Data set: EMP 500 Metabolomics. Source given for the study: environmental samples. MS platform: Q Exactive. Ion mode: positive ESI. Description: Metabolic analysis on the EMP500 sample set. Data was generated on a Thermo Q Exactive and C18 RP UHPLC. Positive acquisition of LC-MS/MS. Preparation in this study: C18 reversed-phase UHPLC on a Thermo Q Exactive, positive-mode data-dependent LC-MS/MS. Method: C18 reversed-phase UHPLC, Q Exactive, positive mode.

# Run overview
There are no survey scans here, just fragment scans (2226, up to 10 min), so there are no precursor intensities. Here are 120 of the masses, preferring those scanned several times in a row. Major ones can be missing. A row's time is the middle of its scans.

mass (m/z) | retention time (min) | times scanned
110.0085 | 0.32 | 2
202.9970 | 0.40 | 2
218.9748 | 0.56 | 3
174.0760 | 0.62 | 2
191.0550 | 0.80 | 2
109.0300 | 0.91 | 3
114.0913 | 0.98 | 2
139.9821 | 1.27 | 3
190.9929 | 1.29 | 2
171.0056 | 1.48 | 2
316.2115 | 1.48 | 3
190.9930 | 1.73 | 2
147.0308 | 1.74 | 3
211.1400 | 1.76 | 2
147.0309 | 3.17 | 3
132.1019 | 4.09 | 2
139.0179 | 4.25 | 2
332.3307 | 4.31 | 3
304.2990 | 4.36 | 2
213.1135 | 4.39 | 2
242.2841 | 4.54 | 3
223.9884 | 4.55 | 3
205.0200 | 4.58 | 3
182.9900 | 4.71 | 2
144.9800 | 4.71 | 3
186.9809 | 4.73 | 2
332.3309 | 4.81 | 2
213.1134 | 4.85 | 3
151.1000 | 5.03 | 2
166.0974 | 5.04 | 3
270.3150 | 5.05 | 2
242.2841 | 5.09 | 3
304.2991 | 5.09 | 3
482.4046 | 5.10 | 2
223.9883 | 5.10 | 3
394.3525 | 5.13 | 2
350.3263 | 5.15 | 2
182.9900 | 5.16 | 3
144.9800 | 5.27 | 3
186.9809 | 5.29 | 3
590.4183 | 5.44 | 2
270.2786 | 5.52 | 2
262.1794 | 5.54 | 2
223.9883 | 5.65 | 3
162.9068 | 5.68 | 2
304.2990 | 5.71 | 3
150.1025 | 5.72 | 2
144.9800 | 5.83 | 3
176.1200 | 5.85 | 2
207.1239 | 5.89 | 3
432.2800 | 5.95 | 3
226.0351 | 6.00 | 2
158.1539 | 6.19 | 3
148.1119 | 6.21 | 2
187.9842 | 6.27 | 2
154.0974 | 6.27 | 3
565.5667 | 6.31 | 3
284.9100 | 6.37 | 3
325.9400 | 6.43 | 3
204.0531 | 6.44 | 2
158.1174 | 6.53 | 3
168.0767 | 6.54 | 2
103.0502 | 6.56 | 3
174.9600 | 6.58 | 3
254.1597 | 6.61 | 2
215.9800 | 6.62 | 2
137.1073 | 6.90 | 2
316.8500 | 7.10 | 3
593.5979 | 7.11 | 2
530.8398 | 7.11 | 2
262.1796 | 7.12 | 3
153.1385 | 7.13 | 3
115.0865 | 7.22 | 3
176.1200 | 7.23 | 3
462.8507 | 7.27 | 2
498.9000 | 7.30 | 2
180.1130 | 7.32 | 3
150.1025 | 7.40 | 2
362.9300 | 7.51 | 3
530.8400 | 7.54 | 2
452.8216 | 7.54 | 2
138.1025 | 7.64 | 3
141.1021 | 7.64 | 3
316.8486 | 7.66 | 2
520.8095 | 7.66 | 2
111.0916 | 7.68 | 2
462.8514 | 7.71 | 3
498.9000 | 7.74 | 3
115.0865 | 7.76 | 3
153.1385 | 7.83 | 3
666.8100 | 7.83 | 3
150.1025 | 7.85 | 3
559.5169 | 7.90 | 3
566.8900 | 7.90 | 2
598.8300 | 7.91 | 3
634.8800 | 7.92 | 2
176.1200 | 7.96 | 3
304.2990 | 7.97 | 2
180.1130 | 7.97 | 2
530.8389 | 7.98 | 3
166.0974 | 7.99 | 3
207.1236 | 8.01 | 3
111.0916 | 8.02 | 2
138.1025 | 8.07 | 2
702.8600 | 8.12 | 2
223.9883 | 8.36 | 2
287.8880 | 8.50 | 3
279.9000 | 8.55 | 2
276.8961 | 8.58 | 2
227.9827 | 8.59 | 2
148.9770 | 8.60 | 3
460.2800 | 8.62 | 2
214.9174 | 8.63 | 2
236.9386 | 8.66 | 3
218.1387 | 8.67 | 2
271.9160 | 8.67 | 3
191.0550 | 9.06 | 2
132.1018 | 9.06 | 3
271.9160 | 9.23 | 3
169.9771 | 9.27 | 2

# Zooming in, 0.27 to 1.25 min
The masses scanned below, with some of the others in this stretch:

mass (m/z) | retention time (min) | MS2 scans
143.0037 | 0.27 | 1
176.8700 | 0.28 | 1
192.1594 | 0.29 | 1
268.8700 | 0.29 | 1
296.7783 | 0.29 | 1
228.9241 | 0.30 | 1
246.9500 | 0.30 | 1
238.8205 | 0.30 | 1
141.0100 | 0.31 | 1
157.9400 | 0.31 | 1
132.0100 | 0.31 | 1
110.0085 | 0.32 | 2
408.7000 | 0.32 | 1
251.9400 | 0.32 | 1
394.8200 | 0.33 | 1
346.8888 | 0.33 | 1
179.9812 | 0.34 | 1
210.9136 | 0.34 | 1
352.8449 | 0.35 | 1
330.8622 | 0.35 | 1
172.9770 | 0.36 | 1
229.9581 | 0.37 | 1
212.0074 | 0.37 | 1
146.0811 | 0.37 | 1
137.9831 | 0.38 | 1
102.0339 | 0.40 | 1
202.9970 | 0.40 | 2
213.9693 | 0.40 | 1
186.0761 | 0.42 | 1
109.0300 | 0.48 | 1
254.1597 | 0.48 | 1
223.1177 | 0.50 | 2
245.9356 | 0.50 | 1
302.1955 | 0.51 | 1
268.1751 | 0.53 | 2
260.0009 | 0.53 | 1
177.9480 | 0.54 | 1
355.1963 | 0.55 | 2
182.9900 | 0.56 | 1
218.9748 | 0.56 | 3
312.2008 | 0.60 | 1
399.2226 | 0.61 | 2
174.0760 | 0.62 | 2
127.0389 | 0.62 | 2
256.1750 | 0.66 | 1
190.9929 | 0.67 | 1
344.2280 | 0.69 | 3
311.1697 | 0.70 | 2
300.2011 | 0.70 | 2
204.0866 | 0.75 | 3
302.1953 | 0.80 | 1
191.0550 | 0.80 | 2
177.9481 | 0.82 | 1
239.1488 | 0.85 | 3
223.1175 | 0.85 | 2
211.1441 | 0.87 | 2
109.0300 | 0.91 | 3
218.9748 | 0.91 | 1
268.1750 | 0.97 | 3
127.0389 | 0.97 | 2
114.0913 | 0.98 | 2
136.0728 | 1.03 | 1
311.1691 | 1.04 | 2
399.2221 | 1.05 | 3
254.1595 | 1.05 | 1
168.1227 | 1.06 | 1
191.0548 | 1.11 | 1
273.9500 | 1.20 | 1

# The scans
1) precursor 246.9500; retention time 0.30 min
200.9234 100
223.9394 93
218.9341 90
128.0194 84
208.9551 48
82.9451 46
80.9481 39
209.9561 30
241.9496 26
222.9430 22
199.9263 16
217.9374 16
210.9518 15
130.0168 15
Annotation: Reads as inorganic or metal-containing ion.

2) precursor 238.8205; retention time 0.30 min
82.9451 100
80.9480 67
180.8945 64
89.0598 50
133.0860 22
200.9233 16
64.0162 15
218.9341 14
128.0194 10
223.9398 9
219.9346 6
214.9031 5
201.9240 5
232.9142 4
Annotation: Reads as inorganic or metal-containing ion.

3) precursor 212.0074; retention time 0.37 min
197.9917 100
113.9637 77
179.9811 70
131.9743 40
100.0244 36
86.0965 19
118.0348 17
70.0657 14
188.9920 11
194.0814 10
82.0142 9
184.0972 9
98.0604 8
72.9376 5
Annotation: Neutral losses: CH4O to 179.9811. No confident formula. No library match.

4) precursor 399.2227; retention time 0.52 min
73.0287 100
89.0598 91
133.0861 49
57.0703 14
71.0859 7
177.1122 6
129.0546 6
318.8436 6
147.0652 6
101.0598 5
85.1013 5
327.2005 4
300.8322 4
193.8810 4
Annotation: Likely formula C17H34O10 ([M+H]+, ion C17H35O10+).
Possible structures for C17H34O10 [M+H]+ (probability):
- O=COCCOCCOCCOCCOCCOCCOCCOCCO (in silico) (0.17)
- O=C(O)CCOCCOCCOCCOCCOCCOCCOCCO (0.15)
- none of these (0.68)

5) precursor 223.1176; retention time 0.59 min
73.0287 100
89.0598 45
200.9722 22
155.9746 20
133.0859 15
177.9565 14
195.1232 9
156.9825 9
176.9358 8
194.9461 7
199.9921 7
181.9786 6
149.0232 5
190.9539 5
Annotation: Fragments: 195.1232 C8H19O5+, 133.0859 C6H13O3+, 89.0598 C4H9O2+, 73.0287 C3H5O2+. Likely formula C9H18O6 ([M+H]+, ion C9H19O6+). Likely class: Carboxylic acids and derivatives.
Possible structures for C9H18O6 [M+H]+ (probability):
- 2-[2-[2-(2-hydroxyethoxy)ethoxy]ethoxy]ethyl formate, O=COCCOCCOCCOCCO (0.62)
- none of these (0.38)

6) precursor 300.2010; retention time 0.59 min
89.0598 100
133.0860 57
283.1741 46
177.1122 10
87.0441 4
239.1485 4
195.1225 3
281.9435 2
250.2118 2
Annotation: Assigned ions: 133.0860 C6H13O3+, 89.0598 C4H9O2+. [M+NH4]+ of C12H26O7: Hexaethylene glycol, OCCOCCOCCOCCOCCOCCO. Likely class: Organooxygen compounds.
Possible structures for C12H26O7 [M+NH4]+ (probability):
- Hexaethylene glycol, OCCOCCOCCOCCOCCOCCO (0.95)
- none of these (0.05)

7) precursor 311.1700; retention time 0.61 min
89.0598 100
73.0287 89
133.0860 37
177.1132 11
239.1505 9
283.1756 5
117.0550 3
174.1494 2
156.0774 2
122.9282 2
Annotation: Peaks explained: 283.1756 C12H27O7+, 177.1132 C8H17O4+, 133.0860 C6H13O3+, 89.0598 C4H9O2+, 73.0287 C3H5O2+. Likely formula C13H26O8 ([M+H]+, ion C13H27O8+). Likely class: Carboxylic acids and derivatives.
Possible structures for C13H26O8 [M+H]+ (probability):
- O=COCCOCCOCCOCCOCCOCCO (0.58)
- O=C(O)CCOCCOCCOCCOCCOCCO (0.03)
- none of these (0.39)

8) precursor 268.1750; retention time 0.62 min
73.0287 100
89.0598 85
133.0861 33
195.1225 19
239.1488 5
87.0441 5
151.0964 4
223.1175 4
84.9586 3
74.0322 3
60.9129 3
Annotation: Peaks explained: 89.0598 C4H9O2+, 73.0287 C3H5O2+. Ion formula C11H26NO6+; adduct and structure open.

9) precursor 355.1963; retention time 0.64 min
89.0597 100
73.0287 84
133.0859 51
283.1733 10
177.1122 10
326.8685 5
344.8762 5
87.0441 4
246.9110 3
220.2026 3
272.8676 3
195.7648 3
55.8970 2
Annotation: Assigned product ions: 177.1122 C8H17O4+, 133.0859 C6H13O3+, 89.0597 C4H9O2+, 73.0287 C3H5O2+. Likely formula C15H30O9 ([M+H]+, ion C15H31O9+). Likely class: Carboxylic acids and derivatives.
Possible structures for C15H30O9 [M+H]+ (probability):
- O=COCCOCCOCCOCCOCCOCCOCCO (in silico) (0.22)
- none of these (0.78)

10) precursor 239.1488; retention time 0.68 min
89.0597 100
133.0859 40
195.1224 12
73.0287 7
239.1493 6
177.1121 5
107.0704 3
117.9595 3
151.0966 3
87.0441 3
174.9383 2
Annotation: Assigned product ions: 195.1224 C8H19O5+, 177.1121 C8H17O4+, 133.0859 C6H13O3+, 89.0597 C4H9O2+, 73.0287 C3H5O2+. Ion formula C10H23O6+; adduct and structure open. Likely class: Organooxygen compounds.

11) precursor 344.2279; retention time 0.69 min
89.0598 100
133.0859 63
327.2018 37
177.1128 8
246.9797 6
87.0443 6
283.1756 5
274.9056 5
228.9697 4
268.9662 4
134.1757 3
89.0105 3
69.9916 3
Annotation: Assigned ions: 327.2018 C14H31O8+, 283.1756 C12H27O7+, 177.1128 C8H17O4+, 133.0859 C6H13O3+, 89.0598 C4H9O2+, 87.0443 C4H7O2+. [M+NH4]+ of C14H30O8: heptaethylene glycol, OCCOCCOCCOCCOCCOCCOCCO. Likely class: Organooxygen compounds.
Possible structures for C14H30O8 [M+NH4]+ (probability):
- heptaethylene glycol, OCCOCCOCCOCCOCCOCCOCCO (0.95)
- none of these (0.05)

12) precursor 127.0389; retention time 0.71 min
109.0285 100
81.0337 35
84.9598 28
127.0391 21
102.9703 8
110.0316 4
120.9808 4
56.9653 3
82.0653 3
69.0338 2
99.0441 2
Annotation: Peaks explained: 109.0285 C6H5O2+, 81.0337 C5H5O+. Ion formula C6H7O3+; adduct and structure open.

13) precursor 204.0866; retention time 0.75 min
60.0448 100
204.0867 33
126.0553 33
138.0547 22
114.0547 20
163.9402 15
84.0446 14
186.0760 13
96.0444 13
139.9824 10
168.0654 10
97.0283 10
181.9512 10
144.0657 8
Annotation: Peaks explained: 138.0547 C7H8NO2+, 126.0553 C6H8NO2+, 60.0448 C2H6NO+. Ion formula C8H14NO5+; adduct and structure open.

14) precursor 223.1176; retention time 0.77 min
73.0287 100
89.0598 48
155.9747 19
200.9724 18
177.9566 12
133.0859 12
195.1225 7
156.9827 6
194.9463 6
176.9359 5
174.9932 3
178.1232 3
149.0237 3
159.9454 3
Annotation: Assigned ions: 195.1225 C8H19O5+, 133.0859 C6H13O3+, 89.0598 C4H9O2+, 73.0287 C3H5O2+. Likely formula C9H18O6 ([M+H]+, ion C9H19O6+). Likely class: Carboxylic acids and derivatives.
Possible structures for C9H18O6 [M+H]+ (probability):
- 2-[2-[2-(2-hydroxyethoxy)ethoxy]ethoxy]ethyl formate, O=COCCOCCOCCOCCO (0.62)
- none of these (0.38)

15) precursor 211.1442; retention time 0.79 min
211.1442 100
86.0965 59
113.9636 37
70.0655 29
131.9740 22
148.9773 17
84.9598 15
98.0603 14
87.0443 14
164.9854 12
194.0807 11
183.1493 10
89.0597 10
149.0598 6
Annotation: Assigned ions: 98.0603 C5H8NO+, 86.0965 C5H12N+, 70.0655 C4H8N+. Likely formula C11H18N2O2 ([M+H]+, ion C11H19N2O2+).

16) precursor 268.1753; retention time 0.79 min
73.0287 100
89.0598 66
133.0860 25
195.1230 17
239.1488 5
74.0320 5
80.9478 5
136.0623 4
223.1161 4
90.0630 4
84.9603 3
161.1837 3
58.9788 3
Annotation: Assigned ions: 239.1488 C10H23O6+, 195.1230 C8H19O5+, 133.0860 C6H13O3+, 89.0598 C4H9O2+, 73.0287 C3H5O2+. Likely formula C11H22O6 ([M+NH4]+, ion C11H26NO6+).
Possible structures for C11H22O6 [M+NH4]+ (probability):
- CCOCCOCCOCCOCCOC=O (in silico) (0.10)
- 3-[2-[2-[2-(2-hydroxyethoxy)ethoxy]ethoxy]ethoxy]propanal, O=CCCOCCOCCOCCOCCO (0.09)
- 2-[2-[2-[2-(oxiran-2-ylmethoxy)ethoxy]ethoxy]ethoxy]ethanol, OCCOCCOCCOCCOCC1CO1 (0.04)
- none of these (0.77)

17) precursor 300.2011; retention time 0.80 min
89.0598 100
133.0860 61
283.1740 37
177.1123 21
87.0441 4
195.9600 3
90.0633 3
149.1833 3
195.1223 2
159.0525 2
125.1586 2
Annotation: Peaks explained: 283.1740 C12H27O7+, 133.0860 C6H13O3+, 89.0598 C4H9O2+. [M+NH4]+ of C12H26O7: Hexaethylene glycol, OCCOCCOCCOCCOCCOCCO. Likely class: Organooxygen compounds.
Possible structures for C12H26O7 [M+NH4]+ (probability):
- Hexaethylene glycol, OCCOCCOCCOCCOCCOCCO (0.94)
- none of these (0.06)

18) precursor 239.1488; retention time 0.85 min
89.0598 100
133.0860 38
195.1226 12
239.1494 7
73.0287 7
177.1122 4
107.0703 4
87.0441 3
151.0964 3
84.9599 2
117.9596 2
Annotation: Fragment formulas: 195.1226 C8H19O5+, 177.1122 C8H17O4+, 133.0860 C6H13O3+, 89.0598 C4H9O2+, 73.0287 C3H5O2+. Ion formula C10H23O6+; adduct and structure open.

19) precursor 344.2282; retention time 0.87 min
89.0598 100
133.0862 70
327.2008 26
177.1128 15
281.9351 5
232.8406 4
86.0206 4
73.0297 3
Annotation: Fragment formulas: 327.2008 C14H31O8+, 177.1128 C8H17O4+, 133.0862 C6H13O3+, 89.0598 C4H9O2+. [M+NH4]+ of C14H30O8: heptaethylene glycol, OCCOCCOCCOCCOCCOCCOCCO. Likely class: Organooxygen compounds.
Possible structures for C14H30O8 [M+NH4]+ (probability):
- heptaethylene glycol, OCCOCCOCCOCCOCCOCCOCCO (0.95)
- none of these (0.05)

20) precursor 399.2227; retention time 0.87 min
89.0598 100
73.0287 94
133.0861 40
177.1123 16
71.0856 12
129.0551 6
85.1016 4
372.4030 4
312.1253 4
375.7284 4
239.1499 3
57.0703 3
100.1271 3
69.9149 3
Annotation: Assigned ions: 177.1123 C8H17O4+, 133.0861 C6H13O3+, 89.0598 C4H9O2+, 73.0287 C3H5O2+. Likely formula C17H34O10 ([M+H]+, ion C17H35O10+).
Possible structures for C17H34O10 [M+H]+ (probability):
- O=COCCOCCOCCOCCOCCOCCOCCOCCO (in silico) (0.17)
- O=C(O)CCOCCOCCOCCOCCOCCOCCOCCO (0.15)
- none of these (0.68)

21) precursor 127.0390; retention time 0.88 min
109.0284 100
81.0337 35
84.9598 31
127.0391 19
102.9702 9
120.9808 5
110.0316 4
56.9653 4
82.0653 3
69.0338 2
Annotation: Ion formula C6H7O3+; adduct and structure open.

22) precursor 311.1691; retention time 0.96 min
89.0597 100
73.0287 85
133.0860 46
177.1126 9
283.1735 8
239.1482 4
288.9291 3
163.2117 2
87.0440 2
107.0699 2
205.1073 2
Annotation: Assigned product ions: 133.0860 C6H13O3+, 89.0597 C4H9O2+, 73.0287 C3H5O2+. Likely formula C13H26O8 ([M+H]+, ion C13H27O8+). Likely class: Carboxylic acids and derivatives.
Possible structures for C13H26O8 [M+H]+ (probability):
- O=COCCOCCOCCOCCOCCOCCO (0.58)
- O=C(O)CCOCCOCCOCCOCCOCCO (0.03)
- none of these (0.39)

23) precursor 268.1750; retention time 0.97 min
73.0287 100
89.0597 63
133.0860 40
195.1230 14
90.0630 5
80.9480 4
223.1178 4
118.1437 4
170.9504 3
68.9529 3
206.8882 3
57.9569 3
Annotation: Fragment formulas: 195.1230 C8H19O5+, 133.0860 C6H13O3+, 89.0597 C4H9O2+, 73.0287 C3H5O2+. Likely formula C11H22O6 ([M+NH4]+, ion C11H26NO6+).
Possible structures for C11H22O6 [M+NH4]+ (probability):
- CCOCCOCCOCCOCCOC=O (in silico) (0.10)
- 3-[2-[2-[2-(2-hydroxyethoxy)ethoxy]ethoxy]ethoxy]propanal, O=CCCOCCOCCOCCOCCO (0.09)
- 2-[2-[2-[2-(oxiran-2-ylmethoxy)ethoxy]ethoxy]ethoxy]ethanol, OCCOCCOCCOCCOCC1CO1 (0.04)
- none of these (0.77)

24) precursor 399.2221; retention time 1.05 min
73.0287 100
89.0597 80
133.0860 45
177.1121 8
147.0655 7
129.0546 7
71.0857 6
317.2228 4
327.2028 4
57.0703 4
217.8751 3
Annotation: Fragment formulas: 177.1121 C8H17O4+, 147.0655 C6H11O4+, 133.0860 C6H13O3+, 129.0546 C6H9O3+, 89.0597 C4H9O2+, 73.0287 C3H5O2+. Likely formula C17H34O10 ([M+H]+, ion C17H35O10+).
Possible structures for C17H34O10 [M+H]+ (probability):
- O=COCCOCCOCCOCCOCCOCCOCCOCCO (in silico) (0.17)
- O=C(O)CCOCCOCCOCCOCCOCCOCCOCCO (0.15)
- none of these (0.68)

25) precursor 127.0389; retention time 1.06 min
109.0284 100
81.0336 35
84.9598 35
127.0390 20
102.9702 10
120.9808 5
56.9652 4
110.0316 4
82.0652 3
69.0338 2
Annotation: Assigned product ions: 109.0284 C6H5O2+, 81.0336 C5H5O+. Ion formula C6H7O3+; adduct and structure open.

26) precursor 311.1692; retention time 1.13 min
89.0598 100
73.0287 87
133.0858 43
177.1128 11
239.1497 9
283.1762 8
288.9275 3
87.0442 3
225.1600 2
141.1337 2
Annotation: Fragment formulas: 133.0858 C6H13O3+, 89.0598 C4H9O2+, 73.0287 C3H5O2+. Likely formula C13H26O8 ([M+H]+, ion C13H27O8+). Likely class: Carboxylic acids and derivatives.
Possible structures for C13H26O8 [M+H]+ (probability):
- O=COCCOCCOCCOCCOCCOCCO (0.58)
- O=C(O)CCOCCOCCOCCOCCOCCO (0.03)
- none of these (0.39)

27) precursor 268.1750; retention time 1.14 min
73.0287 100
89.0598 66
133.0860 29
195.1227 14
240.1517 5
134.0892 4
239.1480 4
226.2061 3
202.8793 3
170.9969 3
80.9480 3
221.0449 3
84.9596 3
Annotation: Peaks explained: 133.0860 C6H13O3+, 89.0598 C4H9O2+, 73.0287 C3H5O2+. Likely formula C11H22O6 ([M+NH4]+, ion C11H26NO6+).
Possible structures for C11H22O6 [M+NH4]+ (probability):
- CCOCCOCCOCCOCCOC=O (in silico) (0.10)
- 3-[2-[2-[2-(2-hydroxyethoxy)ethoxy]ethoxy]ethoxy]propanal, O=CCCOCCOCCOCCOCCO (0.09)
- 2-[2-[2-[2-(oxiran-2-ylmethoxy)ethoxy]ethoxy]ethoxy]ethanol, OCCOCCOCCOCCOCC1CO1 (0.04)
- none of these (0.77)

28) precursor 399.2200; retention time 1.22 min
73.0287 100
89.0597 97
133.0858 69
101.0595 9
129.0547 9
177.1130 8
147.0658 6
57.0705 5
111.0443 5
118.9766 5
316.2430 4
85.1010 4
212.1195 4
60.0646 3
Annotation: Fragment formulas: 133.0858 C6H13O3+, 101.0595 C5H9O2+, 89.0597 C4H9O2+, 73.0287 C3H5O2+. Likely formula C17H34O10 ([M+H]+, ion C17H35O10+).
Possible structures for C17H34O10 [M+H]+ (probability):
- O=COCCOCCOCCOCCOCCOCCOCCOCCO (in silico) (0.17)
- O=C(O)CCOCCOCCOCCOCCOCCOCCOCCO (0.15)
- none of these (0.68)

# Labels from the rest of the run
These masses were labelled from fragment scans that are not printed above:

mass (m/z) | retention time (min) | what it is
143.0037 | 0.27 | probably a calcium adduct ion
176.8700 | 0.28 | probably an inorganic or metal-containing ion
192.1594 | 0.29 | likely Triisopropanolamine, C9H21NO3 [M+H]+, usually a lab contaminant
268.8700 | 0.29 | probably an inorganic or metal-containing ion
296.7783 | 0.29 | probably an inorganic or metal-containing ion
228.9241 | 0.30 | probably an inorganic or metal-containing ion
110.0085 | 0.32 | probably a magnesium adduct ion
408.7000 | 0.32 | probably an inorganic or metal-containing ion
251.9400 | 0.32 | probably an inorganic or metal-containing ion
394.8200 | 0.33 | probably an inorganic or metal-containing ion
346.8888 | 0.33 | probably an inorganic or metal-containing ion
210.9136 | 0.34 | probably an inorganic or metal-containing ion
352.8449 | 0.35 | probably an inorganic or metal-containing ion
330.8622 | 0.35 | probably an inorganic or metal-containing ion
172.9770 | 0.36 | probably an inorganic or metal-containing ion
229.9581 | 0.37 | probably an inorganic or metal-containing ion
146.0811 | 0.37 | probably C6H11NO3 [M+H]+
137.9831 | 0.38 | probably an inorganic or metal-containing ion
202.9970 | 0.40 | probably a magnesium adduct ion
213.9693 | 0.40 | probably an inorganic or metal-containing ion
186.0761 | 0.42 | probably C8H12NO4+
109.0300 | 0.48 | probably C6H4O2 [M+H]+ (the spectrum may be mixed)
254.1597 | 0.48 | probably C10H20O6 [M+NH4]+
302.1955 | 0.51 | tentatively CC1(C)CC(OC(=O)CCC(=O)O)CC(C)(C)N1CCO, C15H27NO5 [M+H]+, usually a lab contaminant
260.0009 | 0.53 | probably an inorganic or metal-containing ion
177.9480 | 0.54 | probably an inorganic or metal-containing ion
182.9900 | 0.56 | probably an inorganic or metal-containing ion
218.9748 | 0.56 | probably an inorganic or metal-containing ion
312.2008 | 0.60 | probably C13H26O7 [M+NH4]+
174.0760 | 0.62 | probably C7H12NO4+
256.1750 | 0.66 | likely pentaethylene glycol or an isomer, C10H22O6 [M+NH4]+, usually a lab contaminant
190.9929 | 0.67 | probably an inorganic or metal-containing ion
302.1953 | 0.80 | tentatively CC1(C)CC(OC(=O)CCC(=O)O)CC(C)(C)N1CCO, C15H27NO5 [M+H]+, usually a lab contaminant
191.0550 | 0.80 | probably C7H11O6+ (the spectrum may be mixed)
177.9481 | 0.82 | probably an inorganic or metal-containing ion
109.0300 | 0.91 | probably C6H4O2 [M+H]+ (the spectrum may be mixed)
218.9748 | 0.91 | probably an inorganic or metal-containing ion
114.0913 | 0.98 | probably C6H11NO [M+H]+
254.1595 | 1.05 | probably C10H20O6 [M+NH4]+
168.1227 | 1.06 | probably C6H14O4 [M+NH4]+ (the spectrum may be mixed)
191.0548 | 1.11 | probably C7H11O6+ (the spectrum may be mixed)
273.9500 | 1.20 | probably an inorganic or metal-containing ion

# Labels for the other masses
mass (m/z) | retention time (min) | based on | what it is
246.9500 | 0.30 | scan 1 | probably an inorganic or metal-containing ion
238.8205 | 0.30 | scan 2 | probably an inorganic or metal-containing ion
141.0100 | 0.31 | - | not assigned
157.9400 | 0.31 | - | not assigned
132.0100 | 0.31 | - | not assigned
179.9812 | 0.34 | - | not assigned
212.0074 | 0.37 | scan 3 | not assigned
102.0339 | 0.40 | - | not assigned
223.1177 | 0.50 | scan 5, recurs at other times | probably C9H18O6 [M+H]+ (perhaps background, or a peak's tail)
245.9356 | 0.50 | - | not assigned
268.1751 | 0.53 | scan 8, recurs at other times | C11H26NO6+ (perhaps background, or a peak's tail)
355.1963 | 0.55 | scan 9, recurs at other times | probably C15H30O9 [M+H]+ (perhaps background, or a peak's tail)
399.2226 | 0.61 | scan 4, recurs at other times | probably C17H34O10 [M+H]+ (perhaps background, or a peak's tail)
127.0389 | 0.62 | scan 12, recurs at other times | C6H7O3+ (perhaps background, or a peak's tail)
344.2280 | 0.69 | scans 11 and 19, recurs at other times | heptaethylene glycol, C14H30O8 [M+NH4]+, usually a lab contaminant (perhaps background, or a peak's tail)
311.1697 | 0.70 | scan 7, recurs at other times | probably C13H26O8 [M+H]+ (perhaps background, or a peak's tail)
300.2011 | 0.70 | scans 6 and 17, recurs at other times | Hexaethylene glycol, C12H26O7 [M+NH4]+, usually a lab contaminant (perhaps background, or a peak's tail)
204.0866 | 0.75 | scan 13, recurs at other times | C8H14NO5+ (perhaps background, or a peak's tail)
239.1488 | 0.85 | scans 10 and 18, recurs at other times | C10H23O6+ (perhaps background, or a peak's tail)
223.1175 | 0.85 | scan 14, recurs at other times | probably C9H18O6 [M+H]+ (perhaps background, or a peak's tail)
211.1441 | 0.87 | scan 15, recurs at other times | probably C11H18N2O2 [M+H]+ (perhaps background, or a peak's tail)
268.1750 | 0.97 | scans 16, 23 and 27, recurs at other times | probably C11H22O6 [M+NH4]+ (perhaps background, or a peak's tail)
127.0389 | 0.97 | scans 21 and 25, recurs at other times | C6H7O3+ (perhaps background, or a peak's tail)
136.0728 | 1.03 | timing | probably [M+Na]+ of the molecule that gives 114.0913 (C6H11NO)
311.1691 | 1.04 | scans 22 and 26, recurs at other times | probably C13H26O8 [M+H]+ (perhaps background, or a peak's tail)
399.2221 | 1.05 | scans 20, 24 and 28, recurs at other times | probably C17H34O10 [M+H]+ (perhaps background, or a peak's tail)

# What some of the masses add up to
- At 0.98 min, 2 masses probably come from one molecule, C6H11NO: 114.0913 [M+H]+ and 136.0728 [M+Na]+.